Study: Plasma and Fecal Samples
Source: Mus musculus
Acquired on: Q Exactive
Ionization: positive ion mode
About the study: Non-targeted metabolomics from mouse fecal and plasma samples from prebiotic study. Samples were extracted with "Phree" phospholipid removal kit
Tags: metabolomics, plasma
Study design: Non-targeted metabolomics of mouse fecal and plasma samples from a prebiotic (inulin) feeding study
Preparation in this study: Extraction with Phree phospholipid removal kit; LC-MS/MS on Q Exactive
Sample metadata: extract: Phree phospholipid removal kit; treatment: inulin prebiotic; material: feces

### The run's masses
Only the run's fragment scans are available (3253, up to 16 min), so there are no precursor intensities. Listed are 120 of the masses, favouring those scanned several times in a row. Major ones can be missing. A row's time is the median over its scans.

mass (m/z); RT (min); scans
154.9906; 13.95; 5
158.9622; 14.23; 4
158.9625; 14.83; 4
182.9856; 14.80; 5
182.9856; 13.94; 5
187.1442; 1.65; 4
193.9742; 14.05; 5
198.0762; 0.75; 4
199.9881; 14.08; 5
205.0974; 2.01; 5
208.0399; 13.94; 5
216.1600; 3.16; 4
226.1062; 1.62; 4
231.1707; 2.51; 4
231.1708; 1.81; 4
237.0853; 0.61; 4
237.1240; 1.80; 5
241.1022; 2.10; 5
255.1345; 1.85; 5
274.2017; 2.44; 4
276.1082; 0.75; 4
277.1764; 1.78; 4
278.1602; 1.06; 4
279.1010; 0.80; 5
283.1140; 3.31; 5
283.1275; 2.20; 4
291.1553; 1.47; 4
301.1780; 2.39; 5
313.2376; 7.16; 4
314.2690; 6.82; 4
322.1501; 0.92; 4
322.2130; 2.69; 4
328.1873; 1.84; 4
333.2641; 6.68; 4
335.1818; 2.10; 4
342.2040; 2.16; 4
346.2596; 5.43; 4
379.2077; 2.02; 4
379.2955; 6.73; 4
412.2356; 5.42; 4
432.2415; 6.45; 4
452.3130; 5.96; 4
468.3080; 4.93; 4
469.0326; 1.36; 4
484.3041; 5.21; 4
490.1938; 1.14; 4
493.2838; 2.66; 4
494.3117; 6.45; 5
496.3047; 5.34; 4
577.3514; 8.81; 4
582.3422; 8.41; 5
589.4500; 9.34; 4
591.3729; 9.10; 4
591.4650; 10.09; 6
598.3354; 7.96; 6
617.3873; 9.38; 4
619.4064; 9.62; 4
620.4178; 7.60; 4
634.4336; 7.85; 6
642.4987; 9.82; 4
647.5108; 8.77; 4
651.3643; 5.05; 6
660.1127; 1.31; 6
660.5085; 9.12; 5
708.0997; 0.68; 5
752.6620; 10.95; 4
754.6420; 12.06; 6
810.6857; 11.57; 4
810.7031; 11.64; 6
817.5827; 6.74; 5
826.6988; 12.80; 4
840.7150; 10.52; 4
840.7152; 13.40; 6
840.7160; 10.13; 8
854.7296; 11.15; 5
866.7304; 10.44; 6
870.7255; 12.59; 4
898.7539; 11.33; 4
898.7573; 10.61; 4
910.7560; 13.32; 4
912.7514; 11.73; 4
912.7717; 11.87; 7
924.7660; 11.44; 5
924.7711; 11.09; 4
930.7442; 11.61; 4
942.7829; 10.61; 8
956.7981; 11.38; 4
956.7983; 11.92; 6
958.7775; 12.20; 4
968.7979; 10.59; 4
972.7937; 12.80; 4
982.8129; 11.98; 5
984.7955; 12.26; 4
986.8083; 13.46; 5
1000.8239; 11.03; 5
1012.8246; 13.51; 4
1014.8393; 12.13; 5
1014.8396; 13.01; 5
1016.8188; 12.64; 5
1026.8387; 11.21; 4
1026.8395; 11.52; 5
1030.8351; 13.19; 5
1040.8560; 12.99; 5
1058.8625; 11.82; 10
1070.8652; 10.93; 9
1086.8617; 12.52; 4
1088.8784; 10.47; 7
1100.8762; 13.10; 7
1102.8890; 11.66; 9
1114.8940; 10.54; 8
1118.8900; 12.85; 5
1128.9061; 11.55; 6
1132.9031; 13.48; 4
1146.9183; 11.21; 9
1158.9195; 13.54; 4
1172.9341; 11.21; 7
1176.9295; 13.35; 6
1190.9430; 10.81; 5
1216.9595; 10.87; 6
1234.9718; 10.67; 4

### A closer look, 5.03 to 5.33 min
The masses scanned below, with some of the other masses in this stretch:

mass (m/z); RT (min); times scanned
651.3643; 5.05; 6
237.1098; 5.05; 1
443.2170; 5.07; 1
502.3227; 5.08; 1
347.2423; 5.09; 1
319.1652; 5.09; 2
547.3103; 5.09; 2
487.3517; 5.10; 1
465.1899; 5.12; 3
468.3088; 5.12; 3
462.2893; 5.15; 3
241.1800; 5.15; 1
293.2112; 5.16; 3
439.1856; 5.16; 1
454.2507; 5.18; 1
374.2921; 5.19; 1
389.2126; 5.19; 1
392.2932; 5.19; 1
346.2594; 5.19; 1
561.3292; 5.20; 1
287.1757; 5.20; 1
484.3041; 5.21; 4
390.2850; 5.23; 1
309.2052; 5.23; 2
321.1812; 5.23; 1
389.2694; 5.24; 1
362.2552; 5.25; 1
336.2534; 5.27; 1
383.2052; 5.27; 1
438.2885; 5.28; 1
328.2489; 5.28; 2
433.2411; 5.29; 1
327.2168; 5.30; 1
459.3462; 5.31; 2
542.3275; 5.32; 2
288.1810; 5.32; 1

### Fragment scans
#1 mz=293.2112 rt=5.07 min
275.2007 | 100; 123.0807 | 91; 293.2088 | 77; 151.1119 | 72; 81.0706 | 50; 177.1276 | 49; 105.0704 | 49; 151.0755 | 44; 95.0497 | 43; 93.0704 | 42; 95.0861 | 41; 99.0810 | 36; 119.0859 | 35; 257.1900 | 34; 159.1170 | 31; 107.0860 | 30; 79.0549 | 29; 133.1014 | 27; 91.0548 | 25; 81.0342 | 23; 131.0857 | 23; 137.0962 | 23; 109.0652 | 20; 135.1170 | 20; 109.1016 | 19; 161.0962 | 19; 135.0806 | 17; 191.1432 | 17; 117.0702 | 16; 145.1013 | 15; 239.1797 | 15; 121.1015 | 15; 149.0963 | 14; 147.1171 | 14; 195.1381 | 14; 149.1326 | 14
Level 3: C18H28O3 | [M+H]+ | 8-[3-oxo-2-[(E)-pent-2-enyl]cyclopenten-1-yl]octanoic acid or isomer | CCC=CCC1=C(CCCCCCCC(=O)O)CCC1=O. (Fatty Acyls).
Assigned peaks:
  79.0549 C6H7+
  81.0706 C6H9+
  91.0548 C7H7+
  93.0704 C7H9+
  95.0497 C6H7O+
  95.0861 C7H11+
  105.0704 C8H9+
  107.0860 C8H11+
  109.0652 C7H9O+
  109.1016 C8H13+
  117.0702 C9H9+
  119.0859 C9H11+
  123.0807 C8H11O+
  131.0857 C10H11+
  133.1014 C10H13+
  135.0806 C9H11O+
  135.1170 C10H15+
  137.0962 C9H13O+
  145.1013 C11H13+
  147.1171 C11H15+
  149.0963 C10H13O+
  149.1326 C11H17+
  159.1170 C12H15+
  177.1276 C12H17O+
  191.1432 C13H19O+
  257.1900 C18H25O+
  275.2007 C18H27O2+
  293.2088 C18H29O3+ (precursor)

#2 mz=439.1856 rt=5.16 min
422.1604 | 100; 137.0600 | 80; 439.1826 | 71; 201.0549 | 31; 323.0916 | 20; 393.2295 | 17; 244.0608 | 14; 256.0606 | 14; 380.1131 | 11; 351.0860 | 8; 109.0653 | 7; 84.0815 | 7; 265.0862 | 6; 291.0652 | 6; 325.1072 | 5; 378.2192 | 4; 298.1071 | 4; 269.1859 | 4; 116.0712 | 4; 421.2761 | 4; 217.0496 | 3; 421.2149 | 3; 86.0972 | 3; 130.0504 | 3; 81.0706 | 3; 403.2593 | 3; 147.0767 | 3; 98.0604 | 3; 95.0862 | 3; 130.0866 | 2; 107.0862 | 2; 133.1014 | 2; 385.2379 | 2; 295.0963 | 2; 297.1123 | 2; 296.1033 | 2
Mass differences fit NH3 to 422.1604, C3H9N to 380.1131. Tentative formulas, best first: C24H27N2O6+, score 0.60. Assuming C24H27N2O6+: peaks explained: 422.1604 C24H24NO6+, 380.1131 C21H18NO6+, 351.0860 C20H15O6+, 325.1072 C19H17O5+, 323.0916 C19H15O5+, 298.1071 C17H16NO4+, 291.0652 C18H11O4+, 265.0862 C17H13O3+, 256.0606 C14H10NO4+, 244.0608 C13H10NO4+, 201.0549 C12H9O3+, 137.0600 C8H9O2+, 109.0653 C7H9O+, 84.0815 C5H10N+. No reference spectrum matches.

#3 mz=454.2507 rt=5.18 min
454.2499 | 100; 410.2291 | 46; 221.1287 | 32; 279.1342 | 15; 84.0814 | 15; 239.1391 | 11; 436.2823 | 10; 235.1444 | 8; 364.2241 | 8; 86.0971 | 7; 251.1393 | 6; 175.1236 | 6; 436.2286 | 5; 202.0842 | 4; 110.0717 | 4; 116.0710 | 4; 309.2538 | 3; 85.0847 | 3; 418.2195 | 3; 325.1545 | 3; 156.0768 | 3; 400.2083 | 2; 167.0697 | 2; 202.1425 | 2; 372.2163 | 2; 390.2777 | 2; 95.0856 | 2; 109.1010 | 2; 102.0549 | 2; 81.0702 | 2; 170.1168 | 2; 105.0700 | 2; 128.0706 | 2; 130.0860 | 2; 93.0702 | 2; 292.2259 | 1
Fragments with one fitting formula: 156.0768 C6H10N3O2+, 116.0710 C5H10NO2+, 86.0971 C5H12N+, 84.0814 C5H10N+. No formula scored well. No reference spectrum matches.

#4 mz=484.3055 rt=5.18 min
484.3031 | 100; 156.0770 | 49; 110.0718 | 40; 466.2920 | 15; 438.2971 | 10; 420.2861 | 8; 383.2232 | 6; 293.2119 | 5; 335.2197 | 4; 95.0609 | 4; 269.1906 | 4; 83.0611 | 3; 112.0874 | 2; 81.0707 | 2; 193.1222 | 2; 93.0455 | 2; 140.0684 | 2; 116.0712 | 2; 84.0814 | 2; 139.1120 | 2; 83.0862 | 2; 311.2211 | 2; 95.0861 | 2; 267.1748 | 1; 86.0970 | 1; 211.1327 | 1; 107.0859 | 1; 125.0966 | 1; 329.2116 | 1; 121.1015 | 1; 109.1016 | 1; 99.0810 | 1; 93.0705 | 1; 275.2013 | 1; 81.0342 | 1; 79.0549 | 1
Fragments with one fitting formula: 156.0770 C6H10N3O2+, 95.0609 C5H7N2+, 83.0611 C4H7N2+. No formula scored well. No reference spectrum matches.

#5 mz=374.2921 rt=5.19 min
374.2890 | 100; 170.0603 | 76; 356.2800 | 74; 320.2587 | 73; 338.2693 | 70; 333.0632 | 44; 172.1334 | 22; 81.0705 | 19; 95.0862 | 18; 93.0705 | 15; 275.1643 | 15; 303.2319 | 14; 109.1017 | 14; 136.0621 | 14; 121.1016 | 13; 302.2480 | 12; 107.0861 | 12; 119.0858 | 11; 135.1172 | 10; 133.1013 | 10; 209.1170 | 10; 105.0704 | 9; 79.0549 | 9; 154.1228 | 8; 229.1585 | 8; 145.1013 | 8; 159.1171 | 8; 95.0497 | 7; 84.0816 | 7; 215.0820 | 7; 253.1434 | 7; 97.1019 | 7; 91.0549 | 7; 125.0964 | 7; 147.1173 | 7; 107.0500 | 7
Ion C20H40NO5+, likely [M+H]+ of C20H39NO5; structure open. (p = 0.82).
Assigned peaks:
  79.0549 C6H7+
  81.0705 C6H9+
  84.0816 C5H10N+
  91.0549 C7H7+
  93.0705 C7H9+
  95.0497 C6H7O+
  95.0862 C7H11+
  97.1019 C7H13+
  105.0704 C8H9+
  107.0500 C7H7O+
  107.0861 C8H11+
  109.1017 C8H13+
  119.0858 C9H11+
  125.0964 C8H13O+
  133.1013 C10H13+
  135.1172 C10H15+
  145.1013 C11H13+
  147.1173 C11H15+
  154.1228 C9H16NO+
  159.1171 C12H15+
  172.1334 C9H18NO2+
  302.2480 C20H32NO+
  303.2319 C20H31O2+
  320.2587 C20H34NO2+
  338.2693 C20H36NO3+
  356.2800 C20H38NO4+
  374.2890 C20H40NO5+ (precursor)

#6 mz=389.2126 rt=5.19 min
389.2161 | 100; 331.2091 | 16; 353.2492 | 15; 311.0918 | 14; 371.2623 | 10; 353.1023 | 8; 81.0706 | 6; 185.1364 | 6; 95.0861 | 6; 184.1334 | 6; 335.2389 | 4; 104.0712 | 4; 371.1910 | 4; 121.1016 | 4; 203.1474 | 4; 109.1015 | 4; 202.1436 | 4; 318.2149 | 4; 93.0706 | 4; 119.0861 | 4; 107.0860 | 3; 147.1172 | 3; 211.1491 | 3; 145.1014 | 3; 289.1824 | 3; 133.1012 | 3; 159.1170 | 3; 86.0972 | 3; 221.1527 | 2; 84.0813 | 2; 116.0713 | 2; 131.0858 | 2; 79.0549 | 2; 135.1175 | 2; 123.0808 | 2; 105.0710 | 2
Fragments with one fitting formula: 159.1170 C12H15+, 147.1172 C11H15+, 145.1014 C11H13+, 135.1175 C10H15+, 133.1012 C10H13+, 131.0858 C10H11+, 123.0808 C8H11O+, 119.0861 C9H11+, 116.0713 C5H10NO2+, 109.1015 C8H13+, 107.0860 C8H11+, 104.0712 C4H10NO2+, 95.0861 C7H11+, 93.0706 C7H9+, 86.0972 C5H12N+, 84.0813 C5H10N+, 81.0706 C6H9+, 79.0549 C6H7+. No formula scored well. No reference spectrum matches.

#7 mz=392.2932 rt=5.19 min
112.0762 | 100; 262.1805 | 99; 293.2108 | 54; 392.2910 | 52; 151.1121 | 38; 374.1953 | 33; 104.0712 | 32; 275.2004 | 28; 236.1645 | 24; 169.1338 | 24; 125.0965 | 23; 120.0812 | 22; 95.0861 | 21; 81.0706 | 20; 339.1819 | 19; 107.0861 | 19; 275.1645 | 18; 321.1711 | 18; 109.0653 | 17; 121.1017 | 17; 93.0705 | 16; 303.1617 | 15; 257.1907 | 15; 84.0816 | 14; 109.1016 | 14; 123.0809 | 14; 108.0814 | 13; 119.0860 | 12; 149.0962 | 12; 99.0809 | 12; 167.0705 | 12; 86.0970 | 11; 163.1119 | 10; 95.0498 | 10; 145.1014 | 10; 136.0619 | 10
Fragments with one fitting formula: 151.1121 C10H15O+, 145.1014 C11H13+, 125.0965 C8H13O+, 123.0809 C8H11O+, 120.0812 C8H10N+, 119.0860 C9H11+, 112.0762 C6H10NO+, 109.1016 C8H13+, 109.0653 C7H9O+, 108.0814 C7H10N+, 107.0861 C8H11+, 104.0712 C4H10NO2+, 99.0809 C6H11O+, 95.0861 C7H11+, 95.0498 C6H7O+, 93.0705 C7H9+, 86.0970 C5H12N+, 84.0816 C5H10N+, 81.0706 C6H9+. No formula scored well. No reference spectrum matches.

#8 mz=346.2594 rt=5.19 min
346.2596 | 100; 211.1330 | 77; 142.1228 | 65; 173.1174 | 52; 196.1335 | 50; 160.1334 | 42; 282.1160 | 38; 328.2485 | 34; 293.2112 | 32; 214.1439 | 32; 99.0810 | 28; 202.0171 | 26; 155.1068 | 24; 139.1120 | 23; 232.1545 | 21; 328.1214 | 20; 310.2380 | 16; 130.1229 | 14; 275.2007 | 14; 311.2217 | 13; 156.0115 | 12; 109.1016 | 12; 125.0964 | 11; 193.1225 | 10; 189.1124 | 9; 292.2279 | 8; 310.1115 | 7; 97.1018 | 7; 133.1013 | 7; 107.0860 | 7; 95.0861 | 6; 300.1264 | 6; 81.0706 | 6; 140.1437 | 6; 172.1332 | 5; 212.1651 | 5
Ion C18H36NO5+, likely [M+H]+ of C18H35NO5; structure open. (p = 0.86).
Assigned peaks:
  81.0706 C6H9+
  95.0861 C7H11+
  97.1018 C7H13+
  99.0810 C6H11O+
  107.0860 C8H11+
  109.1016 C8H13+
  125.0964 C8H13O+
  130.1229 C7H16NO+
  133.1013 C10H13+
  139.1120 C9H15O+
  140.1437 C9H18N+
  142.1228 C8H16NO+
  155.1068 C9H15O2+
  160.1334 C8H18NO2+
  172.1332 C9H18NO2+
  173.1174 C9H17O3+
  189.1124 C9H17O4+
  212.1651 C12H22NO2+
  214.1439 C11H20NO3+
  232.1545 C11H22NO4+
  275.2007 C18H27O2+
  292.2279 C18H30NO2+
  293.2112 C18H29O3+
  310.2380 C18H32NO3+
  311.2217 C18H31O4+
  328.2485 C18H34NO4+
  346.2596 C18H36NO5+ (precursor)

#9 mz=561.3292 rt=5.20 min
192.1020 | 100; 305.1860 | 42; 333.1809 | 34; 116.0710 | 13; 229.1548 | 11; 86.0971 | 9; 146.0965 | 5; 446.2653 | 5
Best ion formula, uncertain: C29H45N4O7+. (p = 0.62).
Assigned peaks:
  86.0971 C5H12N+
  116.0710 C5H10NO2+
  146.0965 C10H12N+
  192.1020 C11H14NO2+
  229.1548 C11H21N2O3+
  305.1860 C17H25N2O3+
  333.1809 C18H25N2O4+
  446.2653 C24H36N3O5+

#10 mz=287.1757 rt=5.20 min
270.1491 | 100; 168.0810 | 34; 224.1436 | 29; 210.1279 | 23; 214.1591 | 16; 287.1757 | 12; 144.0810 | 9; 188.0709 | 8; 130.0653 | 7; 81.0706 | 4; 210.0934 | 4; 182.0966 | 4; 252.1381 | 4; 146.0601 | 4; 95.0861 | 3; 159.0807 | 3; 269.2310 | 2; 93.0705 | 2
[M+H]+ of C17H22N2O2, probably CCCCCC1NC(C(=O)O)Cc2c1[nH]c1ccccc21. (p = 0.71). Likely class: Harmala alkaloids.
Chance of each structure for C17H22N2O2 [M+H]+:
  CCCCCC1NC(C(=O)O)Cc2c1[nH]c1ccccc21, p=0.71
  not listed, p=0.29
Assigned peaks:
  81.0706 C6H9+
  130.0653 C9H8N+ indolylmethyl (quinolinium)
  144.0810 C10H10N+
  168.0810 C12H10N+
  188.0709 C11H10NO2+
  210.1279 C15H16N+
  214.1591 C15H20N+
  224.1436 C16H18N+
  270.1491 C17H20NO2+
  287.1757 C17H23N2O2+ (precursor)

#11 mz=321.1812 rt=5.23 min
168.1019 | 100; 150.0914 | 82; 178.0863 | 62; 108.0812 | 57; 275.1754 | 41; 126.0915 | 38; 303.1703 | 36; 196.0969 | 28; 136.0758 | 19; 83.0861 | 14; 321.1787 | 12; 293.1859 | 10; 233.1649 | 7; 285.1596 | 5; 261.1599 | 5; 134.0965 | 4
Ion C17H25N2O4+, likely [M+H]+ of C17H24N2O4; structure open. (p = 0.92).
Assigned peaks:
  83.0861 C6H11+
  108.0812 C7H10N+
  126.0915 C7H12NO+
  134.0965 C9H12N+
  136.0758 C8H10NO+
  150.0914 C9H12NO+
  168.1019 C9H14NO2+
  178.0863 C10H12NO2+
  196.0969 C10H14NO3+
  233.1649 C14H21N2O+
  261.1599 C15H21N2O2+
  275.1754 C16H23N2O2+
  285.1596 C17H21N2O2+
  293.1859 C16H25N2O3+
  303.1703 C17H23N2O3+
  321.1787 C17H25N2O4+ (precursor)

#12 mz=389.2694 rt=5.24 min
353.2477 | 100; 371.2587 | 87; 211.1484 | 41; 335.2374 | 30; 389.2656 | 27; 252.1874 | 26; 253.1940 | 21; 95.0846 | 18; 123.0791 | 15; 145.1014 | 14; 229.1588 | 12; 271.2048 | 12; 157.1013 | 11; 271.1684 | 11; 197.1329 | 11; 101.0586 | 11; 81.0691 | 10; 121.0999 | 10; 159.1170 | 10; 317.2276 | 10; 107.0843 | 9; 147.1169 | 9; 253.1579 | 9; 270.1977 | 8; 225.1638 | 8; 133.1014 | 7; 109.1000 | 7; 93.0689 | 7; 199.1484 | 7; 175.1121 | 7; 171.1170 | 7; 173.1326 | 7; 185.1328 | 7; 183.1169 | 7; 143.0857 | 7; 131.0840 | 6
Ion formula C24H37O4+; adduct and structure open. (p = 1.00). Likely class: Steroids and steroid derivatives.
Assigned peaks:
  81.0691 C6H9+
  133.1014 C10H13+
  143.0857 C11H11+
  145.1014 C11H13+
  147.1169 C11H15+
  157.1013 C12H13+
  159.1170 C12H15+
  171.1170 C13H15+
  173.1326 C13H17+
  175.1121 C12H15O+
  183.1169 C14H15+
  185.1328 C14H17+
  197.1329 C15H17+
  199.1484 C15H19+
  211.1484 C16H19+
  225.1638 C17H21+
  229.1588 C16H21O+
  252.1874 C19H24+•
  317.2276 C24H29+
  335.2374 C24H31O+
  353.2477 C24H33O2+
  371.2587 C24H35O3+
  389.2656 C24H37O4+ (precursor)

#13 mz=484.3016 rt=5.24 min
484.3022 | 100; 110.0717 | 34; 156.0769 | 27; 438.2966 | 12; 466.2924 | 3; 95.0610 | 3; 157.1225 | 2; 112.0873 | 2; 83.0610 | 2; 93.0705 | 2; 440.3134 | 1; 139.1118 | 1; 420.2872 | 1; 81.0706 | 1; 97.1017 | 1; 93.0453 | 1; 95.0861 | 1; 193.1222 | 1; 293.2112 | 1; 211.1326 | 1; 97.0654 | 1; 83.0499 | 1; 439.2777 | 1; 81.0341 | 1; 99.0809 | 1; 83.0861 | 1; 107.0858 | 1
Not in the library, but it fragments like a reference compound (CCCCCCCCCCCC(=O)NC(Cc1c[nH]cn1)C(=O)O) offset by +146.0579 = +C6H10O4. So [M+H]+ of C24H41N3O7. The link is tentative.
Assigned peaks:
  81.0706 C6H9+
  83.0610 C4H7N2+
  93.0453 C5H5N2+
  95.0610 C5H7N2+
  95.0861 C7H11+
  110.0717 C5H8N3+
  112.0873 C5H10N3+
  156.0769 C6H10N3O2+
  438.2966 C23H40N3O5+
  466.2924 C24H40N3O6+
  484.3022 C24H42N3O7+ (precursor)

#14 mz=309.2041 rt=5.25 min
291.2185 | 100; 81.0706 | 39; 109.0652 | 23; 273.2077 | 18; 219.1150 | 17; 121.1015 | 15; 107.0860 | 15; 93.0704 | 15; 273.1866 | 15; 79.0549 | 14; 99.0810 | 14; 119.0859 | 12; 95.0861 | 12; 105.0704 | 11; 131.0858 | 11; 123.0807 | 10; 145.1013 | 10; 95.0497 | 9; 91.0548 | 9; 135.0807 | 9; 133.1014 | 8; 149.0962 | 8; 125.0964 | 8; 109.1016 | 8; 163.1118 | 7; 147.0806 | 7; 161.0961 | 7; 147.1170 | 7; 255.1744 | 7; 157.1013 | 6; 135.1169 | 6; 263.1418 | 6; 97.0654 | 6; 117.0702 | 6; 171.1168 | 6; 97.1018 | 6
Ion formula C18H29O4+; adduct and structure open. (p = 1.00).
Assigned peaks:
  79.0549 C6H7+
  81.0706 C6H9+
  91.0548 C7H7+
  93.0704 C7H9+
  95.0497 C6H7O+
  95.0861 C7H11+
  97.0654 C6H9O+
  97.1018 C7H13+
  99.0810 C6H11O+
  105.0704 C8H9+
  107.0860 C8H11+
  109.0652 C7H9O+
  109.1016 C8H13+
  117.0702 C9H9+
  119.0859 C9H11+
  123.0807 C8H11O+
  125.0964 C8H13O+
  131.0858 C10H11+
  133.1014 C10H13+
  135.0807 C9H11O+
  135.1169 C10H15+
  145.1013 C11H13+
  147.0806 C10H11O+
  147.1170 C11H15+
  149.0962 C10H13O+
  157.1013 C12H13+
  161.0961 C11H13O+
  163.1118 C11H15O+
  255.1744 C18H23O+
  273.1866 C18H25O2+

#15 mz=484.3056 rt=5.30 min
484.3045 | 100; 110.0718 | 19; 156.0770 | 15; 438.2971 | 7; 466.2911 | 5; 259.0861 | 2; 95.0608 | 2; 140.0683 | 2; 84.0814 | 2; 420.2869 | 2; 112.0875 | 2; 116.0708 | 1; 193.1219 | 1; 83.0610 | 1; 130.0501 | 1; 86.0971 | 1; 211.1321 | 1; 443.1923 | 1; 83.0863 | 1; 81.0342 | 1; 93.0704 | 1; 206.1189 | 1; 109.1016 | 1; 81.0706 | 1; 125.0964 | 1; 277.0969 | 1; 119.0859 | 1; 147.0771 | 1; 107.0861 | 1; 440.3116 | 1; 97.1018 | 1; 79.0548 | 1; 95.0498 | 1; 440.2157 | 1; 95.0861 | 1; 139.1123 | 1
Fragments with one fitting formula: 156.0770 C6H10N3O2+, 130.0501 C5H8NO3+, 125.0964 C8H13O+, 119.0859 C9H11+, 116.0708 C5H10NO2+, 109.1016 C8H13+, 95.0608 C5H7N2+, 93.0704 C7H9+, 86.0971 C5H12N+, 84.0814 C5H10N+, 83.0863 C6H11+, 83.0610 C4H7N2+, 81.0706 C6H9+, 81.0342 C5H5O+. No formula scored well. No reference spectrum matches.

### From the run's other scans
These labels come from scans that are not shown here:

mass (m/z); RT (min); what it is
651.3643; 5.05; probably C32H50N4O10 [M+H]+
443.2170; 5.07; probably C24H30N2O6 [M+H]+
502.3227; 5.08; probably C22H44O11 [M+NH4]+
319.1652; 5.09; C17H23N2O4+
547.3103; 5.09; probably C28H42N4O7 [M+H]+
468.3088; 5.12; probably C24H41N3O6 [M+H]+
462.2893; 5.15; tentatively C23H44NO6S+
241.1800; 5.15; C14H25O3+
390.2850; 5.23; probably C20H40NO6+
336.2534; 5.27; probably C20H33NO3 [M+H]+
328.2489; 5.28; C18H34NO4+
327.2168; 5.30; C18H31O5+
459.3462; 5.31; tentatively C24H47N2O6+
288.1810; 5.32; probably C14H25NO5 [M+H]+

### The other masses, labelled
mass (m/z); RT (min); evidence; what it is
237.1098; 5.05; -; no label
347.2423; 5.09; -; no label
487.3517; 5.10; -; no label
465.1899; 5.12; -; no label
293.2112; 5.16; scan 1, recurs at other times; tentatively 8-[3-oxo-2-[(E)-pent-2-enyl]cyclopenten-1-yl]octanoic acid or an isomer, C18H28O3 [M+H]+ (perhaps background, or a peak's tail)
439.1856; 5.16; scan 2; no label
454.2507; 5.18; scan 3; no label
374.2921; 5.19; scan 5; probably C20H39NO5 [M+H]+
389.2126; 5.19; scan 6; no label
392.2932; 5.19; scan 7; no label
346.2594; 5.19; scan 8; probably C18H35NO5 [M+H]+
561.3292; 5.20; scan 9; tentatively C29H45N4O7+
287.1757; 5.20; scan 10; likely CCCCCC1NC(C(=O)O)Cc2c1[nH]c1ccccc21, C17H22N2O2 [M+H]+
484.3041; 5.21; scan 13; probably C24H41N3O7 [M+H]+
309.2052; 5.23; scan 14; C18H29O4+
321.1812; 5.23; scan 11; probably C17H24N2O4 [M+H]+
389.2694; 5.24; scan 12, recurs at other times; C24H37O4+ (perhaps background, or a peak's tail)
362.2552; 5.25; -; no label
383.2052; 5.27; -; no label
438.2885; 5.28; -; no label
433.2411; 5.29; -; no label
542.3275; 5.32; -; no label